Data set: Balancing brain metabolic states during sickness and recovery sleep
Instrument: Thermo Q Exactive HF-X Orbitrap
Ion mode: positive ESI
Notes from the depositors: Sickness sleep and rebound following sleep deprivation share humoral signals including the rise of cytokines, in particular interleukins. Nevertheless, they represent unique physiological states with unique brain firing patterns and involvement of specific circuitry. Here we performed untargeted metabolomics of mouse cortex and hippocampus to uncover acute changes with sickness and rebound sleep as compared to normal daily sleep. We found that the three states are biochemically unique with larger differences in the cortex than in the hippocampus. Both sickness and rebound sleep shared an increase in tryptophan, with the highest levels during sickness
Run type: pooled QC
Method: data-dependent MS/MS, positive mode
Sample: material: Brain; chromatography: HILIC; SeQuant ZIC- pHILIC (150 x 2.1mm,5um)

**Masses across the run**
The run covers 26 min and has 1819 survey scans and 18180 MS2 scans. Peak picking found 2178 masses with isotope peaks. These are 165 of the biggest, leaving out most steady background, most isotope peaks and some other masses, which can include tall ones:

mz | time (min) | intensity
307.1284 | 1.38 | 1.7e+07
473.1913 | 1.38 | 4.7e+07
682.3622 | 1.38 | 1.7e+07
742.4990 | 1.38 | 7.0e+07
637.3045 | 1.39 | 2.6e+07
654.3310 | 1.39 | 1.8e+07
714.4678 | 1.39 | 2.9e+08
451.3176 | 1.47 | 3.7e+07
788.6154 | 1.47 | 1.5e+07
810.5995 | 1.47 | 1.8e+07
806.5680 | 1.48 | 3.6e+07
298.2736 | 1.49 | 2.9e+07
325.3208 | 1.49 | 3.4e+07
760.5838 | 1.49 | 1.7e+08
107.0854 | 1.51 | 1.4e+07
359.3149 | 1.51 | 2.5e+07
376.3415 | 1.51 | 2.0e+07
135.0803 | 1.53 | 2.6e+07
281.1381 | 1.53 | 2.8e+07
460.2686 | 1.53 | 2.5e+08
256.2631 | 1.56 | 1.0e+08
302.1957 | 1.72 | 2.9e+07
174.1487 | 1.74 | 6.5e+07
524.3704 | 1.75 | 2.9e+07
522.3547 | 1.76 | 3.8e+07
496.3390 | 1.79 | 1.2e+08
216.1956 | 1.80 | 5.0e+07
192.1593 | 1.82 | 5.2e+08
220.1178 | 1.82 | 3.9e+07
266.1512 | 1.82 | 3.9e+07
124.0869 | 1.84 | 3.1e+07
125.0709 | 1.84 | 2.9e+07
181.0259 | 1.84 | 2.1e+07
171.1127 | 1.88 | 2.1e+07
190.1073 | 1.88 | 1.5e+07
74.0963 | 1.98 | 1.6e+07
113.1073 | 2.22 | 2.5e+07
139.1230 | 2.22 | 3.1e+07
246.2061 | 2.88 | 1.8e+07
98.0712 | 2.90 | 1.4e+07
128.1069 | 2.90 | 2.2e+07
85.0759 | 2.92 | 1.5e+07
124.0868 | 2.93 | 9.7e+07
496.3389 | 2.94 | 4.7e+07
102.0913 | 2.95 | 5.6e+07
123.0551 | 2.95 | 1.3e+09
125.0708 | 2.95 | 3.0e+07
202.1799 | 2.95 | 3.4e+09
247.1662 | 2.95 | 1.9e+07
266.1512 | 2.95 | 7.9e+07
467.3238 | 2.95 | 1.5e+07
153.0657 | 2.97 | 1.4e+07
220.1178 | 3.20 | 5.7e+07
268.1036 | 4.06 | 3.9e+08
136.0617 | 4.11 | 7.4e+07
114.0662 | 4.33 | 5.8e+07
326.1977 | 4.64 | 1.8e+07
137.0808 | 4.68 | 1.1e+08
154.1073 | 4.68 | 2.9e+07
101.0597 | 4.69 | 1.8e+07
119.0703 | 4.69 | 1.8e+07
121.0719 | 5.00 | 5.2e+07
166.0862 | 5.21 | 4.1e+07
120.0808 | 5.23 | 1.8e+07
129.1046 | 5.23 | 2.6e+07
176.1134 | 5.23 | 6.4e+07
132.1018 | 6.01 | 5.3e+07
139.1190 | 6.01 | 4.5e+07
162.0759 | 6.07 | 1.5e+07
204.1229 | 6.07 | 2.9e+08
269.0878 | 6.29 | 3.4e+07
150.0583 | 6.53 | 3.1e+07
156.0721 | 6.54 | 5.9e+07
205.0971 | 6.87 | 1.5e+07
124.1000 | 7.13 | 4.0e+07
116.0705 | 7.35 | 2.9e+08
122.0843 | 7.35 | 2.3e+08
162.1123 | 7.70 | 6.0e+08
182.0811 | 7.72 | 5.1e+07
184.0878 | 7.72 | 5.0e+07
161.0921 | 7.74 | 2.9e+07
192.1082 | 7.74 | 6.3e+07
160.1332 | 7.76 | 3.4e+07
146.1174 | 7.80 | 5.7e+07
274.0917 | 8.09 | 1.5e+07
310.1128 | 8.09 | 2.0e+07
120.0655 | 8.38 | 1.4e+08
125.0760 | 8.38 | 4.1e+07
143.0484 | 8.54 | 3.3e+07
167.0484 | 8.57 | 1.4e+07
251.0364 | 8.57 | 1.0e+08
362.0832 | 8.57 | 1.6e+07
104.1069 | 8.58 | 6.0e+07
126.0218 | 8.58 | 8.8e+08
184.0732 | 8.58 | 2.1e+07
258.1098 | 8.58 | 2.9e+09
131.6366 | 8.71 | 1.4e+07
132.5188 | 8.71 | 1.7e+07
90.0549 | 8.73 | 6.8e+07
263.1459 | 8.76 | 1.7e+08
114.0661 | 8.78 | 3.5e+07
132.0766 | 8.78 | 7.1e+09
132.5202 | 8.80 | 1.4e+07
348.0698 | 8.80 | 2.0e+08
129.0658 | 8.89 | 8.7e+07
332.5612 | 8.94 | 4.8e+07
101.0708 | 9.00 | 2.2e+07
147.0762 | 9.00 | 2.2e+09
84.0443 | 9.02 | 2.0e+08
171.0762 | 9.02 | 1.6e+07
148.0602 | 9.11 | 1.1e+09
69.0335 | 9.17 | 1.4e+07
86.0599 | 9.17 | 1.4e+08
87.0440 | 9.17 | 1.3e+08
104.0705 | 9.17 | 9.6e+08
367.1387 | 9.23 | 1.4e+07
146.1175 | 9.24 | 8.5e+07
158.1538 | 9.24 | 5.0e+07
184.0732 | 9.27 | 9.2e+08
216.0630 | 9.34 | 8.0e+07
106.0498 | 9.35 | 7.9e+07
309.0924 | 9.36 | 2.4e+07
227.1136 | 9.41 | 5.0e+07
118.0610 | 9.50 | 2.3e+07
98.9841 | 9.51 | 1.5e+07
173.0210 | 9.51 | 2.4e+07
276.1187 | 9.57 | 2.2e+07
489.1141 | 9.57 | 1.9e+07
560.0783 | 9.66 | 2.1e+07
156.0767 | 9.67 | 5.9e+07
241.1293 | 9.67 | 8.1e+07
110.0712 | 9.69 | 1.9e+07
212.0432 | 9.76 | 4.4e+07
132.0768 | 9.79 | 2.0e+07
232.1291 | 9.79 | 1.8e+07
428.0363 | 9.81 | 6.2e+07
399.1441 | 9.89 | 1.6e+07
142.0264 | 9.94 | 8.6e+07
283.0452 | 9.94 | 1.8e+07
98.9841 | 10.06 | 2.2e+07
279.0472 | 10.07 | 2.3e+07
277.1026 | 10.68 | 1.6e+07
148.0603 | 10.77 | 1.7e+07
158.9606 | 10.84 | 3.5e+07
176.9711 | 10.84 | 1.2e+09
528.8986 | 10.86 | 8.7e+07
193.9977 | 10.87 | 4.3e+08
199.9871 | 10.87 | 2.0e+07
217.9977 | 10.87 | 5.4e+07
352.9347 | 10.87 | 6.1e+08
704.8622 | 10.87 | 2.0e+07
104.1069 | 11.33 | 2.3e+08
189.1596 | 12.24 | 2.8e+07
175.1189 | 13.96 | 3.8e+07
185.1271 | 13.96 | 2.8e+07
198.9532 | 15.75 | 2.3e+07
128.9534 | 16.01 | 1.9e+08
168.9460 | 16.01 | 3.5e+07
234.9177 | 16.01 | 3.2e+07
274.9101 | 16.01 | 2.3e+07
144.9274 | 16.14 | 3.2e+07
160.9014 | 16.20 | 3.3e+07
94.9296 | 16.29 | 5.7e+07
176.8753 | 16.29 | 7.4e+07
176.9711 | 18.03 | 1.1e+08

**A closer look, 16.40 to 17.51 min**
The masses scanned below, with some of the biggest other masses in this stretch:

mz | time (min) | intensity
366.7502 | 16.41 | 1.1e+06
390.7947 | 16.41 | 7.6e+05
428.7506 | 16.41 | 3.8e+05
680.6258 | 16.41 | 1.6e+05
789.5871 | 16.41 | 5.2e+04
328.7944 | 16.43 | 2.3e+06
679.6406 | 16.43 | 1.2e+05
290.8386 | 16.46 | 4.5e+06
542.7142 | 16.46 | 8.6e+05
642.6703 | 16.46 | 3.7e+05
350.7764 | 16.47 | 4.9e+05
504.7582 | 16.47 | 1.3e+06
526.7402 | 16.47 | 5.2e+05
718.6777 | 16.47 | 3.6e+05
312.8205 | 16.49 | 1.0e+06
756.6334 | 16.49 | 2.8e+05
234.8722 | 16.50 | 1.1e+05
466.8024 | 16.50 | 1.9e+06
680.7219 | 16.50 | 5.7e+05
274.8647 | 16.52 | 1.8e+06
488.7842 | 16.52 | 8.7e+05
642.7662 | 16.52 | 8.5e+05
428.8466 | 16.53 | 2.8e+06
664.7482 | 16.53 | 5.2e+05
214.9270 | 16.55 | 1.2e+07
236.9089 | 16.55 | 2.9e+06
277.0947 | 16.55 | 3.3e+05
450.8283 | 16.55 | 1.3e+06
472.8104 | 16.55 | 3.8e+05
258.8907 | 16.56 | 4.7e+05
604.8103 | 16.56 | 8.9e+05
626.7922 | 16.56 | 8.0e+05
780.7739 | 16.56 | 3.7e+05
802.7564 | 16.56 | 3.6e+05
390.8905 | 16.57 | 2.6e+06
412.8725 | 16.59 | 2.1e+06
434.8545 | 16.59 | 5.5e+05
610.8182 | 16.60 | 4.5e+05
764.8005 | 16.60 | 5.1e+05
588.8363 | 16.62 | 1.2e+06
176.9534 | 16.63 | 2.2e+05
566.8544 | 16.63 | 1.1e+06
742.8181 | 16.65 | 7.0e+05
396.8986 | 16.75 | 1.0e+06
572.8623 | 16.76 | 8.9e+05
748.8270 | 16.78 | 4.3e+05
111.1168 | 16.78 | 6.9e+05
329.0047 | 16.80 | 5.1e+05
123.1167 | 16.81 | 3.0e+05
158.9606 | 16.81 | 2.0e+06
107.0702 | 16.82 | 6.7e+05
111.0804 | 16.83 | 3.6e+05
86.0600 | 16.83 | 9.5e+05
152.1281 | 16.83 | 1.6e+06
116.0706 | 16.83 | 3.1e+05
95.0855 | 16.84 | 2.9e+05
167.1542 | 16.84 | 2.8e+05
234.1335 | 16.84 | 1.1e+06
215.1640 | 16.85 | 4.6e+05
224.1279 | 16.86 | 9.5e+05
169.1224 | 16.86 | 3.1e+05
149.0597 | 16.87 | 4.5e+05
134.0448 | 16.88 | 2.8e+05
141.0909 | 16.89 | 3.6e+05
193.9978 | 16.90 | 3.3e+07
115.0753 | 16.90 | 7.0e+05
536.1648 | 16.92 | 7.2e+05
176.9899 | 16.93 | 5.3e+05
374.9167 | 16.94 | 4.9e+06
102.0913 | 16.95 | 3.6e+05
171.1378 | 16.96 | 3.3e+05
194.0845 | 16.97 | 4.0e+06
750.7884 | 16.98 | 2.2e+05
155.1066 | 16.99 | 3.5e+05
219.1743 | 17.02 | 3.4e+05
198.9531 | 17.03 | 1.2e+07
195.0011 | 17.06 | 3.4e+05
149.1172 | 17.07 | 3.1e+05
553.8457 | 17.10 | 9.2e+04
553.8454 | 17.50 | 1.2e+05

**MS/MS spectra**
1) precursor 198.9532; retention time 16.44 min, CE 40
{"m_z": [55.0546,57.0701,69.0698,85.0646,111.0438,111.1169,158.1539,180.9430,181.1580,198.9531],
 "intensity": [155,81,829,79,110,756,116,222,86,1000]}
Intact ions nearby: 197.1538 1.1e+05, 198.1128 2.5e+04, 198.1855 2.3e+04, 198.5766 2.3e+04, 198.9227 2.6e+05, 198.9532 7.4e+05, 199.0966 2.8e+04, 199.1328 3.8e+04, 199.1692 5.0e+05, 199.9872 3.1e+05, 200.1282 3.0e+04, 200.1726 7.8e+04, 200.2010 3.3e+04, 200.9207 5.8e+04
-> Ion formula CH6NaO6P2+; adduct and structure open. Some main peaks are unassigned, so the spectrum may be mixed. The spectrum may be mixed.

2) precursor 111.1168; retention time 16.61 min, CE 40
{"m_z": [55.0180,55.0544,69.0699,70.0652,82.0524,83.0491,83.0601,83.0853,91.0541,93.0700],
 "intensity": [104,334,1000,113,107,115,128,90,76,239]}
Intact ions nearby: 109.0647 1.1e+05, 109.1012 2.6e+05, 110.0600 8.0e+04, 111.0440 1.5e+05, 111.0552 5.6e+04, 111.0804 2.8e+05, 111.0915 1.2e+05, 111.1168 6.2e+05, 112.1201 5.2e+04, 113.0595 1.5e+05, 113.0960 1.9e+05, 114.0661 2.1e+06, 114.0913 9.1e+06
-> Mass differences fit C3H6 to 69.0699, C4H8 to 55.0544. Low-mass fragments fit 83.0853 C6H11+, 69.0699 C5H9+, 55.0544 C4H7+. Formula: undetermined. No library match.

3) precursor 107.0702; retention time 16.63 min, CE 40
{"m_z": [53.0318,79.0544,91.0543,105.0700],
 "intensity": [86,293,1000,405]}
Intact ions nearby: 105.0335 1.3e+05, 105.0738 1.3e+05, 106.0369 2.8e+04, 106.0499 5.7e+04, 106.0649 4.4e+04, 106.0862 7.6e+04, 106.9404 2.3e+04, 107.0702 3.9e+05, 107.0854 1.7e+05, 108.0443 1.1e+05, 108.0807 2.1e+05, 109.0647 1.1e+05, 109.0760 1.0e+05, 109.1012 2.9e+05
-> C4H11O3+; most likely C4H10O3 as [M+H]+. No structure assigned.

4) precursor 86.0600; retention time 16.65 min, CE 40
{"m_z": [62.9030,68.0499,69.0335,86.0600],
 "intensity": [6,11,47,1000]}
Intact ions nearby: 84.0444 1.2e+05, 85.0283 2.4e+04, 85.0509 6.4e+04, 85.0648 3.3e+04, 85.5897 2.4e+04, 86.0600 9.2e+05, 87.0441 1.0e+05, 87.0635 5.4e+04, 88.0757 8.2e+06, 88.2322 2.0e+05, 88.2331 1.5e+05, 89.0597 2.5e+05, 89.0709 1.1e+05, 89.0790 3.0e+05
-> C4H8NO+; most likely C4H7NO as [M+H]+. No structure assigned.

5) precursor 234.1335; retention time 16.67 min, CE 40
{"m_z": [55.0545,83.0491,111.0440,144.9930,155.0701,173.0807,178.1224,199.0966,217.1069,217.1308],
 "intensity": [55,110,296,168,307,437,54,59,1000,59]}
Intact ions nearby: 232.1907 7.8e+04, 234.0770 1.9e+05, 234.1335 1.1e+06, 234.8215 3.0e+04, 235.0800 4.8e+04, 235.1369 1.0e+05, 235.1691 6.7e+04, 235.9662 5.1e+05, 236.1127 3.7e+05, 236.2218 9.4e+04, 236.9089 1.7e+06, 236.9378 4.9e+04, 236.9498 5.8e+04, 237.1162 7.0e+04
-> Ion formula C10H20NO5+; adduct and structure open.

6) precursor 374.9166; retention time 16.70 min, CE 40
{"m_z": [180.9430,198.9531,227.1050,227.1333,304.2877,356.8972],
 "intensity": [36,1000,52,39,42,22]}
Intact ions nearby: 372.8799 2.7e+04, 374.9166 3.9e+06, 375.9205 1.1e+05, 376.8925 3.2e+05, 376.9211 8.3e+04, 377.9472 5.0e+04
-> Likely inorganic or metal-containing ion. A better scan would help confirm this.

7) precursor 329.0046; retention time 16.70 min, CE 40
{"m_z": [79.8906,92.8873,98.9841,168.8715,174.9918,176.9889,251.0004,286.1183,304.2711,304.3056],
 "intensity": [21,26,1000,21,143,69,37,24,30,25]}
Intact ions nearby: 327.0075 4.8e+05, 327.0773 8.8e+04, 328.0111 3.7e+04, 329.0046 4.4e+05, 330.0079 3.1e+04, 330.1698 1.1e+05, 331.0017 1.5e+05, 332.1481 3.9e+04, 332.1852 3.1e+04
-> Tentative composition C9H19Cl3O4P+. Likely class: Organic phosphoric acids and derivatives. What was isolated is the M+2 isotope of that ion.

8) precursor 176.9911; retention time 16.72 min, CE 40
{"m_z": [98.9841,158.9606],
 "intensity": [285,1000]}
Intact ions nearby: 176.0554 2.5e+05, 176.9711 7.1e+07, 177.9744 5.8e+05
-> Likely inorganic or metal-containing ion. The spectrum may be mixed.

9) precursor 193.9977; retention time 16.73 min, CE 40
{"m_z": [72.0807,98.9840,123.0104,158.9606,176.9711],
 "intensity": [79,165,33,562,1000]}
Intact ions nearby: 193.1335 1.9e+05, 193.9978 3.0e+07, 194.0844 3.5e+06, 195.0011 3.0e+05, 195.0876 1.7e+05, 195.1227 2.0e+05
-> Mass differences fit NH3 to 176.9711, H2O + NH3 to 158.9606. [M+NH4]+ of CH6O6P2, probably Medronic acid, O=P(O)(O)CP(=O)(O)O. Likely class: Organic phosphonic acids and derivatives.
Candidates for CH6O6P2 [M+NH4]+, with the chance of each: 80% Medronic acid, O=P(O)(O)CP(=O)(O)O | 20% something else

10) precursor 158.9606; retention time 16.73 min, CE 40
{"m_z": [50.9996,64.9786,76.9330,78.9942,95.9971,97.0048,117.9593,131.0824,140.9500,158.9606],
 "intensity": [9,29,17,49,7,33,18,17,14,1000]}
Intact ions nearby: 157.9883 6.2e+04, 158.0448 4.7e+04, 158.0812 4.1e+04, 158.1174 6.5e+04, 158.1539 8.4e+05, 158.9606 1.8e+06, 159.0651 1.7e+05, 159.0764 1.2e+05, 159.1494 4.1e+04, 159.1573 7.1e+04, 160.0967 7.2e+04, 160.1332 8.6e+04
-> Mass differences fit H2O to 140.9500, HPO3 to 78.9942. Ion formula CH5O5P2+; adduct and structure open. Another ion of the same compound would help confirm this.

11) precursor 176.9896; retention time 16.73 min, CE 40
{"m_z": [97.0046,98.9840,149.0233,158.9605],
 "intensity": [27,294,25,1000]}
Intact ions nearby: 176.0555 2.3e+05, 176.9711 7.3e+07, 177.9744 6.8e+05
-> Likely inorganic or metal-containing ion. The spectrum may be mixed.

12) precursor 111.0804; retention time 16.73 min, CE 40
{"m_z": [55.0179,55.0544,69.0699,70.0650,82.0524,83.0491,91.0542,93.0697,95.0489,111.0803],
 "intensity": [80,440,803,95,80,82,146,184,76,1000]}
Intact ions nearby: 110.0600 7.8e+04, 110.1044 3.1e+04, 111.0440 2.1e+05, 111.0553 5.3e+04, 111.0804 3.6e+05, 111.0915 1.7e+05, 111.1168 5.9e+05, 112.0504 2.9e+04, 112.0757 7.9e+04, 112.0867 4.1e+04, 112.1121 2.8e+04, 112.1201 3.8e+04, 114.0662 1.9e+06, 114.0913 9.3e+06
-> Mass differences fit C2H2O to 69.0699. Low-mass fragments fit 93.0697 C7H9+, 83.0491 C5H7O+, 70.0650 C4H8N+, 69.0699 C5H9+, 55.0544 C4H7+. Formula: undetermined. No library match. The spectrum may be mixed.

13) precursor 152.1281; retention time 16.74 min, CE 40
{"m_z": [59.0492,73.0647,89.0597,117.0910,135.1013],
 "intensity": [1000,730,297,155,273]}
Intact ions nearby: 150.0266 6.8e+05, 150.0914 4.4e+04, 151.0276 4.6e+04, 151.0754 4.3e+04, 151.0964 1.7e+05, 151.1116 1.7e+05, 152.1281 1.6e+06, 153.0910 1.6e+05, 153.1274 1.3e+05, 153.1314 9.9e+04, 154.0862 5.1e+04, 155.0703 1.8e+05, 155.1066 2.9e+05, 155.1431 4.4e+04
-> C6H18NO3+; most likely C6H14O3 as [M+NH4]+. No structure assigned. Likely class: Organooxygen compounds.

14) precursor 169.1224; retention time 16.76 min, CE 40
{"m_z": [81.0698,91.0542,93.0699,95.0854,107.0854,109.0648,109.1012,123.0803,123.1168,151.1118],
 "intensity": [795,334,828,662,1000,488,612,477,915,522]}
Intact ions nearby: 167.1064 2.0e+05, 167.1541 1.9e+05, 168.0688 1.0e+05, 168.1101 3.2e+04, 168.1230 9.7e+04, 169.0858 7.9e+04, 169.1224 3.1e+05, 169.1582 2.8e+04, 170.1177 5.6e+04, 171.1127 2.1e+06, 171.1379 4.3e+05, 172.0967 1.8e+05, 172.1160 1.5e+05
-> C10H17O2+; most likely C10H16O2 as [M+H]+. No structure assigned.

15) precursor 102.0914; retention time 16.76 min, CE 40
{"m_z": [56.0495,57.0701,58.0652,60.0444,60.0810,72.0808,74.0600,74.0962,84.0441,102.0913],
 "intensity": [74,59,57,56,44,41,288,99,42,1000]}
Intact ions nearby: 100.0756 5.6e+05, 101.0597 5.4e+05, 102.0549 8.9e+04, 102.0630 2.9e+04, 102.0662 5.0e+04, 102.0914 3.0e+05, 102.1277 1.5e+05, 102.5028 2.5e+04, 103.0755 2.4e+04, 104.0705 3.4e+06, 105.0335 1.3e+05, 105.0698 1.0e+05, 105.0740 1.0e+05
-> Ion formula C5H12NO+; adduct and structure open. Likely class: Carboxylic acids and derivatives.

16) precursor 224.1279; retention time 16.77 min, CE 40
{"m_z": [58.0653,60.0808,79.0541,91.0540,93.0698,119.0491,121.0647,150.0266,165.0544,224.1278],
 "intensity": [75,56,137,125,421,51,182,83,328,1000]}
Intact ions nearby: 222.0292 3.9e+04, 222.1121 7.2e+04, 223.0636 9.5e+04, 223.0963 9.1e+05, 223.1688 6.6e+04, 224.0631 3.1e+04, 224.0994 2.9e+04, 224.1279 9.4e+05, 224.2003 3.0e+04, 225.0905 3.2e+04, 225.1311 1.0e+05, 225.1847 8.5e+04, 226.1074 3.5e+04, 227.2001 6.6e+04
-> Ion formula C12H18NO3+; adduct and structure open.
Candidates for C12H18NO3 [M]+, with the chance of each: 10% tyrosine betaine, C[N+](C)(C)C(Cc1ccc(O)cc1)C(=O)O | 5% C[N+](C)(C)CC(OC(=O)O)c1ccccc1 (in silico) | 85% something else

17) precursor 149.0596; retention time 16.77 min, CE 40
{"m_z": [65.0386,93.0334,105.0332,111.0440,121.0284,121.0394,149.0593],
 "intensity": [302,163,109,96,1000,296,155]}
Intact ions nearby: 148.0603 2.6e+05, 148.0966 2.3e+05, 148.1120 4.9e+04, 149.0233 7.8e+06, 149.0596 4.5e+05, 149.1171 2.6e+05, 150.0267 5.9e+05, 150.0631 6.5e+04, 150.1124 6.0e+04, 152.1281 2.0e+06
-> Ion formula C9H9O2+; adduct and structure open.
Candidates for C9H10O3 [M+H-H2O]+, with the chance of each: 20% Ethyl salicylate, CCOC(=O)c1ccccc1O | 3% 2-Ethoxybenzoic acid, CCOc1ccccc1C(=O)O | 77% something else

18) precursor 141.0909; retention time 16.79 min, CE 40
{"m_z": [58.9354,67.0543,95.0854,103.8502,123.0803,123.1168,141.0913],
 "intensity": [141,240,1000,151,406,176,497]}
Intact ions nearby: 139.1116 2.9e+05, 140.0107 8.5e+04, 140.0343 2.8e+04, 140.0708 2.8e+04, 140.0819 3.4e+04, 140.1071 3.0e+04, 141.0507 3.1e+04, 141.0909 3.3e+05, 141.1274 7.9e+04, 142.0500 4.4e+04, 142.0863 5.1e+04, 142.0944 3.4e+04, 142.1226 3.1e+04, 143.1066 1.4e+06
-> Ion formula C8H13O2+; adduct and structure open.

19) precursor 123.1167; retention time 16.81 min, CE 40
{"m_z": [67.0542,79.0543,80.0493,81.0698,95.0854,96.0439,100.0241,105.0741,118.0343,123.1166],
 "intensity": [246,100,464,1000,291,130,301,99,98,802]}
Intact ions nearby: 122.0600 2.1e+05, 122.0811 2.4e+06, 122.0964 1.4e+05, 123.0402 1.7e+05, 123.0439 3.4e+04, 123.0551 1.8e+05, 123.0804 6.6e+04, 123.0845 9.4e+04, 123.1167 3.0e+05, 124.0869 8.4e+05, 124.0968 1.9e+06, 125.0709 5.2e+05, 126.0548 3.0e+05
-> Ion formula C9H15+; adduct and structure open.

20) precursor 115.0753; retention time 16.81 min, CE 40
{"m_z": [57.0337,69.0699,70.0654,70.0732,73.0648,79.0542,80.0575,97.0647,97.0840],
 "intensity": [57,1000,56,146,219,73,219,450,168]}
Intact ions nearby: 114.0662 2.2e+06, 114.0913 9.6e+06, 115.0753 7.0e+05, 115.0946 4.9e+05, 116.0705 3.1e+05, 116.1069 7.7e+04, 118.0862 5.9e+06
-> C6H11O2+; most likely C6H10O2 as [M+H]+. No structure assigned. Likely class: Lactones.
Candidates for C6H10O2 [M+H]+, with the chance of each: 26% Caprolactone, O=C1CCCCCO1 | 4% Hexane-2,5-dione, CC(=O)CCC(C)=O | 4% Gamma-Caprolactone, CCC1CCC(=O)O1 | 4% 3,4-hexanedione, CCC(=O)C(=O)CC | 62% something else

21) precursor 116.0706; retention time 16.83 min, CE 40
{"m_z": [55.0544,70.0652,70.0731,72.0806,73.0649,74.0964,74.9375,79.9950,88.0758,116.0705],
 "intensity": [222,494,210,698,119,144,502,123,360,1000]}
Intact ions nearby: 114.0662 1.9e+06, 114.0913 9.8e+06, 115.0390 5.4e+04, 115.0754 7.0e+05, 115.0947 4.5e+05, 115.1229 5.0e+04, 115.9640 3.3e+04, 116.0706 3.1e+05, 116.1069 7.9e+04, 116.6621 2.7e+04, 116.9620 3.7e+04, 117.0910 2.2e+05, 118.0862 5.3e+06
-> Ion formula C5H10NO2+; adduct and structure open.

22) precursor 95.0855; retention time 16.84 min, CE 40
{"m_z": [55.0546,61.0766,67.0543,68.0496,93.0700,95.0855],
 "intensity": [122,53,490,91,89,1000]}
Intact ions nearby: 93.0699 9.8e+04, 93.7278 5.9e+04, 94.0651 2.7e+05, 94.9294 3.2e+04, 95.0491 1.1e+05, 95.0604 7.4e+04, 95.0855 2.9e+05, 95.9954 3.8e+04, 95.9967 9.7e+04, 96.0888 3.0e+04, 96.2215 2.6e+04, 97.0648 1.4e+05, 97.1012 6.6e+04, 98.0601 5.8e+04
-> Ion formula C7H11+; adduct and structure open.

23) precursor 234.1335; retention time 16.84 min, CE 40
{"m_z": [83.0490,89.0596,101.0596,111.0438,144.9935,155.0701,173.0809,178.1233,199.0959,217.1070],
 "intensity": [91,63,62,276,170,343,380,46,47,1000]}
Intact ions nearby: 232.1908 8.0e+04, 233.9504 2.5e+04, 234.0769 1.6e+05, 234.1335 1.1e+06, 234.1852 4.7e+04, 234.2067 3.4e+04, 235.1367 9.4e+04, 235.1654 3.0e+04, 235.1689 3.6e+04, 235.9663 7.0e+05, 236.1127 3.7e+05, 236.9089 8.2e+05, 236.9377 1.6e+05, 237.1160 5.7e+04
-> Ion formula C10H20NO5+; adduct and structure open.

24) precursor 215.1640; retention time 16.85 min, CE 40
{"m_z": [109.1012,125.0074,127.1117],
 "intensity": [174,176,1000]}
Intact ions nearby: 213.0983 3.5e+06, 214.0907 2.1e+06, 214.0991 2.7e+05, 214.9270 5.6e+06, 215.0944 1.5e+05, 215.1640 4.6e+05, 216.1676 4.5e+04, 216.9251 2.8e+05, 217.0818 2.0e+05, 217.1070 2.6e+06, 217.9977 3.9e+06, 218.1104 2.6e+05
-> Ion formula C12H23O3+; adduct and structure open.
Candidates for C12H22O3 [M+H]+, with the chance of each: 15% CCCCCCCC(=O)OCC=CCO (in silico) | 3% ethyl 3-oxodecanoate, CCCCCCCC(=O)CC(=O)OCC | 82% something else

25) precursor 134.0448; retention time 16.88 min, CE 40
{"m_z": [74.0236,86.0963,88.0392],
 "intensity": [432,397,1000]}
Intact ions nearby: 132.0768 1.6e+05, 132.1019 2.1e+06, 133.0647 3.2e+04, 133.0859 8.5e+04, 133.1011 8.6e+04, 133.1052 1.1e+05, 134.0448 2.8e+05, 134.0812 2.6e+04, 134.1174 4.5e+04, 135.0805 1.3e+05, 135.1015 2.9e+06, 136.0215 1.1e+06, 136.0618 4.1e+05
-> C4H7NO4, seen as [M+H]+; assigned to Aspartic acid, NC(CC(=O)O)C(=O)O. Likely class: Carboxylic acids and derivatives.
Candidates for C4H7NO4 [M+H]+, with the chance of each: 96% Aspartic acid, NC(CC(=O)O)C(=O)O | 4% something else

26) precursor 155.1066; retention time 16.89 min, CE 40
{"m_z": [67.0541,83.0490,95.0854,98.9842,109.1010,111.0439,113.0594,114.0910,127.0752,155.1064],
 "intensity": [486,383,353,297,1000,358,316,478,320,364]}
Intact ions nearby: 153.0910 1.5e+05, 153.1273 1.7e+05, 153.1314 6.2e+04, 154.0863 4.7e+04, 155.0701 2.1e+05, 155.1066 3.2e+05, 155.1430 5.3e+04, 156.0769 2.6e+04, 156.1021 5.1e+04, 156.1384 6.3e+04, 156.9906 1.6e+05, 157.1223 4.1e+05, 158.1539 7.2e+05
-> Mass differences fit C2H4 to 127.0752, C3H6 to 113.0594, CH2O2 to 109.1010, C2H4O2 to 95.0854. C9H15O2+; most likely C9H14O2 as [M+H]+. No structure assigned.

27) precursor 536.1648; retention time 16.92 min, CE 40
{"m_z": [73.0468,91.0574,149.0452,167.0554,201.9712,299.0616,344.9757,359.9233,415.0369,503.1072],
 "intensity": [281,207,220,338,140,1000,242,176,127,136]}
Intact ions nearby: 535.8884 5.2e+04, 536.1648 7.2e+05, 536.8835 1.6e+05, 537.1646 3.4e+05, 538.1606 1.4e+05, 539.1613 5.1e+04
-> Likely siloxane background ion.

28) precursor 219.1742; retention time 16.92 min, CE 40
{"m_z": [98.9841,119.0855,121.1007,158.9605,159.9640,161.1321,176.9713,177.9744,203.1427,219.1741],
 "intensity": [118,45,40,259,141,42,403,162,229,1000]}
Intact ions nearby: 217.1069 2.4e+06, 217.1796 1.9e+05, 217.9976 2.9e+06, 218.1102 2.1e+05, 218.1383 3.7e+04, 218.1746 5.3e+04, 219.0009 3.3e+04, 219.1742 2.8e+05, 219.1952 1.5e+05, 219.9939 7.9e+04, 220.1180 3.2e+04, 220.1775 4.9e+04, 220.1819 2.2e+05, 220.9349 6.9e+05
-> Tentative composition C15H23O+.

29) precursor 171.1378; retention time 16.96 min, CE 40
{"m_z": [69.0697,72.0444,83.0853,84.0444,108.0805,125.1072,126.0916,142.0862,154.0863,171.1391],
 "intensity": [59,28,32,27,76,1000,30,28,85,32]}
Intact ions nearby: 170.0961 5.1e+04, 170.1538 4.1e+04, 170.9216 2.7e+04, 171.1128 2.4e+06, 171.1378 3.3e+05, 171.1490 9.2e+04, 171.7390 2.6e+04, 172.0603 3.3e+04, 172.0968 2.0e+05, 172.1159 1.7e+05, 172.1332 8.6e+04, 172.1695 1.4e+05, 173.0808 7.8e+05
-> Tentative composition C10H19O2+. The spectrum may be mixed.

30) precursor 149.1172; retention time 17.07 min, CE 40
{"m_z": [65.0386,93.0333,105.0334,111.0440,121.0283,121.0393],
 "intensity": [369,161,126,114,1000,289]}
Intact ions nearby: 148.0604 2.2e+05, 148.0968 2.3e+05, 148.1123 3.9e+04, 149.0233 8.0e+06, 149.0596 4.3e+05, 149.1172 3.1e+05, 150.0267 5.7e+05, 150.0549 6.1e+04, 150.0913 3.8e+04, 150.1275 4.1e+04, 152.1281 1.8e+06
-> Tentative composition C7H17O3+. The spectrum may be mixed.

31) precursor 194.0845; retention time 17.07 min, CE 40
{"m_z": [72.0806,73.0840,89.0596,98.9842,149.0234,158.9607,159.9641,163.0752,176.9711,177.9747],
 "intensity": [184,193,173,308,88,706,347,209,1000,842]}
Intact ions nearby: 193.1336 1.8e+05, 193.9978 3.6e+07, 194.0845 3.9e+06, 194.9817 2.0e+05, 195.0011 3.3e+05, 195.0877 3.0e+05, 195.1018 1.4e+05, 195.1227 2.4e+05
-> Ion formula C7H16NO3S+; adduct and structure open. Another ion of the same compound would help confirm this. Some main peaks are unassigned, so the spectrum may be mixed. The spectrum may be mixed.

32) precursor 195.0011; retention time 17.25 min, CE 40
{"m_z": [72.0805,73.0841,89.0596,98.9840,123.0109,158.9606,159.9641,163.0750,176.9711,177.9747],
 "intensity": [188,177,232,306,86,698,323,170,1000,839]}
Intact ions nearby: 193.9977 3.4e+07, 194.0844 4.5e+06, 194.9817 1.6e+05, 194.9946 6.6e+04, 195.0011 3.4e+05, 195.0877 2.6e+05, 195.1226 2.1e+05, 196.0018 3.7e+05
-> Mass differences fit NH3 to 177.9747. Ion formula CH10NO6P2+; adduct and structure open. What was isolated is the M+1 isotope of that ion. The spectrum may be mixed.

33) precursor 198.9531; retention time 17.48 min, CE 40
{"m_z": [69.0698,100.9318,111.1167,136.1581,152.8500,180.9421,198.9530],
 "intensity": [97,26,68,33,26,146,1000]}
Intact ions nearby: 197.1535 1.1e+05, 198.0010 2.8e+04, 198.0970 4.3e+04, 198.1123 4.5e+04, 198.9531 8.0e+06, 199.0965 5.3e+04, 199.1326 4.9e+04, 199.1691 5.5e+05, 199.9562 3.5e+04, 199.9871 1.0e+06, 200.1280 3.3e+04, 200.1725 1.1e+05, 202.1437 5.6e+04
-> Mass differences fit H2O to 180.9421. [M+Na]+ of CH6O6P2, probably Medronic acid, O=P(O)(O)CP(=O)(O)O.

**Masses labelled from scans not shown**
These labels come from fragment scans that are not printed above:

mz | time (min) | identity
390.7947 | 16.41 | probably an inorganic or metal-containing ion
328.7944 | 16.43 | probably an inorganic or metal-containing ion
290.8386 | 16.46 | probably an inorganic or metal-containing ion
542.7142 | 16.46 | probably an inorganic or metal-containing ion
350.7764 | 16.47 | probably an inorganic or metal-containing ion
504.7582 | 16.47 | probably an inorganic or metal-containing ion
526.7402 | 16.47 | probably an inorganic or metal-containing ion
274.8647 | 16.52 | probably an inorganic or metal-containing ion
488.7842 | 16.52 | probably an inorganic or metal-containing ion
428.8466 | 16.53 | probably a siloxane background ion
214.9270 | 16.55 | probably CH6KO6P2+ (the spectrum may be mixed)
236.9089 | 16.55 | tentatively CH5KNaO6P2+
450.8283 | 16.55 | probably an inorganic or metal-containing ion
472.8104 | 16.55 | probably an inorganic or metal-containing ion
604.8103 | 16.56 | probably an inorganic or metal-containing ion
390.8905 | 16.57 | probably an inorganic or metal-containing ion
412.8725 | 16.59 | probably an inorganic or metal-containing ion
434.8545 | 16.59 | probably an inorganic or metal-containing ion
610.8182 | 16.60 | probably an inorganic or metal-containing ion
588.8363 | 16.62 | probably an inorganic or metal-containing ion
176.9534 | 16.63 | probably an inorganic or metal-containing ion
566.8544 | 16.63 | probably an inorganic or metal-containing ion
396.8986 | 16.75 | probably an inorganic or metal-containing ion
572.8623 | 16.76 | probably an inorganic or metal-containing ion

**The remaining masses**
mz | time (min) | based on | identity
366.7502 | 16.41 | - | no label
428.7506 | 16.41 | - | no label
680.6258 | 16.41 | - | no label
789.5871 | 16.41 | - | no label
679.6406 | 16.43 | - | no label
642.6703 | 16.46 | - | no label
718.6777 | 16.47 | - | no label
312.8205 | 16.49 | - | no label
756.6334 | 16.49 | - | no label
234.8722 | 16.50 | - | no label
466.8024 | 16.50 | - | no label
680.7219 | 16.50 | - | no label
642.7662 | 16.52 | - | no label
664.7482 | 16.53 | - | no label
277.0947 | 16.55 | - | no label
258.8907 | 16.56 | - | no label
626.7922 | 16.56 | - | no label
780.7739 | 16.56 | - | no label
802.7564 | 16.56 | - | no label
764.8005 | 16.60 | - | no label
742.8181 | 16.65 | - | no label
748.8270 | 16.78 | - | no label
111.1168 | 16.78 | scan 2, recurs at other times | no label (perhaps background, or a peak's tail)
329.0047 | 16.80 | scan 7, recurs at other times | perhaps an isotope peak of C9H19Cl3O4P+ (perhaps background, or a peak's tail)
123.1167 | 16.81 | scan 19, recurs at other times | C9H15+ (perhaps background, or a peak's tail)
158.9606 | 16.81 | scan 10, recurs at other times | probably CH5O5P2+ (perhaps background, or a peak's tail)
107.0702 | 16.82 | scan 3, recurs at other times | probably C4H10O3 [M+H]+ (perhaps background, or a peak's tail)
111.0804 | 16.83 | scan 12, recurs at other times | no label (perhaps background, or a peak's tail)
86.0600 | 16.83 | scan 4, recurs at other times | probably C4H7NO [M+H]+ (perhaps background, or a peak's tail)
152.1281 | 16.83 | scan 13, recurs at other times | probably C6H14O3 [M+NH4]+ (perhaps background, or a peak's tail)
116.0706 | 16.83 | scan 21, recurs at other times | C5H10NO2+ (perhaps background, or a peak's tail)
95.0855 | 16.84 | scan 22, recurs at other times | C7H11+ (perhaps background, or a peak's tail)
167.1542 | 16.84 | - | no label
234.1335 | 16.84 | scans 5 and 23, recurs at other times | C10H20NO5+ (perhaps background, or a peak's tail)
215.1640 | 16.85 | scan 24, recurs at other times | C12H23O3+ (perhaps background, or a peak's tail)
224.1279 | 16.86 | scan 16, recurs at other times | C12H18NO3+ (perhaps background, or a peak's tail)
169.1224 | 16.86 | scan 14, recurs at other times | probably C10H16O2 [M+H]+ (perhaps background, or a peak's tail)
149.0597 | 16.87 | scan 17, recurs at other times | C9H9O2+ (perhaps background, or a peak's tail)
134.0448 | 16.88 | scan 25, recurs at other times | Aspartic acid, C4H7NO4 [M+H]+ (perhaps background, or a peak's tail)
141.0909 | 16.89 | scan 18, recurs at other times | C8H13O2+ (perhaps background, or a peak's tail)
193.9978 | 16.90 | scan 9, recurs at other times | likely Medronic acid, CH6O6P2 [M+NH4]+ (perhaps background, or a peak's tail)
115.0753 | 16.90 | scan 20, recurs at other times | probably C6H10O2 [M+H]+ (perhaps background, or a peak's tail)
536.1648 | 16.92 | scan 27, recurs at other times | probably a siloxane background ion (perhaps background, or a peak's tail)
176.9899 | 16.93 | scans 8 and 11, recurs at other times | probably an inorganic or metal-containing ion (perhaps background, or a peak's tail)
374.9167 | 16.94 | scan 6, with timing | probably [2M+Na]+ of the molecule that gives 198.9531 (likely Medronic acid)
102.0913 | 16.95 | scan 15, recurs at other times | C5H12NO+ (perhaps background, or a peak's tail)
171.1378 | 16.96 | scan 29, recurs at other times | tentatively C10H19O2+ (the spectrum may be mixed) (perhaps background, or a peak's tail)
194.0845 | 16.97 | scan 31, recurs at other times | probably C7H16NO3S+ (the spectrum may be mixed) (perhaps background, or a peak's tail)
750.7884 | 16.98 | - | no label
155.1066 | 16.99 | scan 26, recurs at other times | probably C9H14O2 [M+H]+ (perhaps background, or a peak's tail)
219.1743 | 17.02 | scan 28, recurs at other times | tentatively C15H23O+ (perhaps background, or a peak's tail)
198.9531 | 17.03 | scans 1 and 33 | likely Medronic acid, CH6O6P2 [M+Na]+
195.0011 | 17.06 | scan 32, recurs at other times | perhaps an isotope peak of CH10NO6P2+ (perhaps background, or a peak's tail)
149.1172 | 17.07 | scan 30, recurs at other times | tentatively C7H17O3+ (the spectrum may be mixed) (perhaps background, or a peak's tail)
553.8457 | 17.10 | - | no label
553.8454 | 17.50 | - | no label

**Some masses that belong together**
- At 17.03 min, 2 masses probably come from one molecule, likely Medronic acid (CH6O6P2): 198.9531 [M+Na]+ and 374.9167 [2M+Na]+.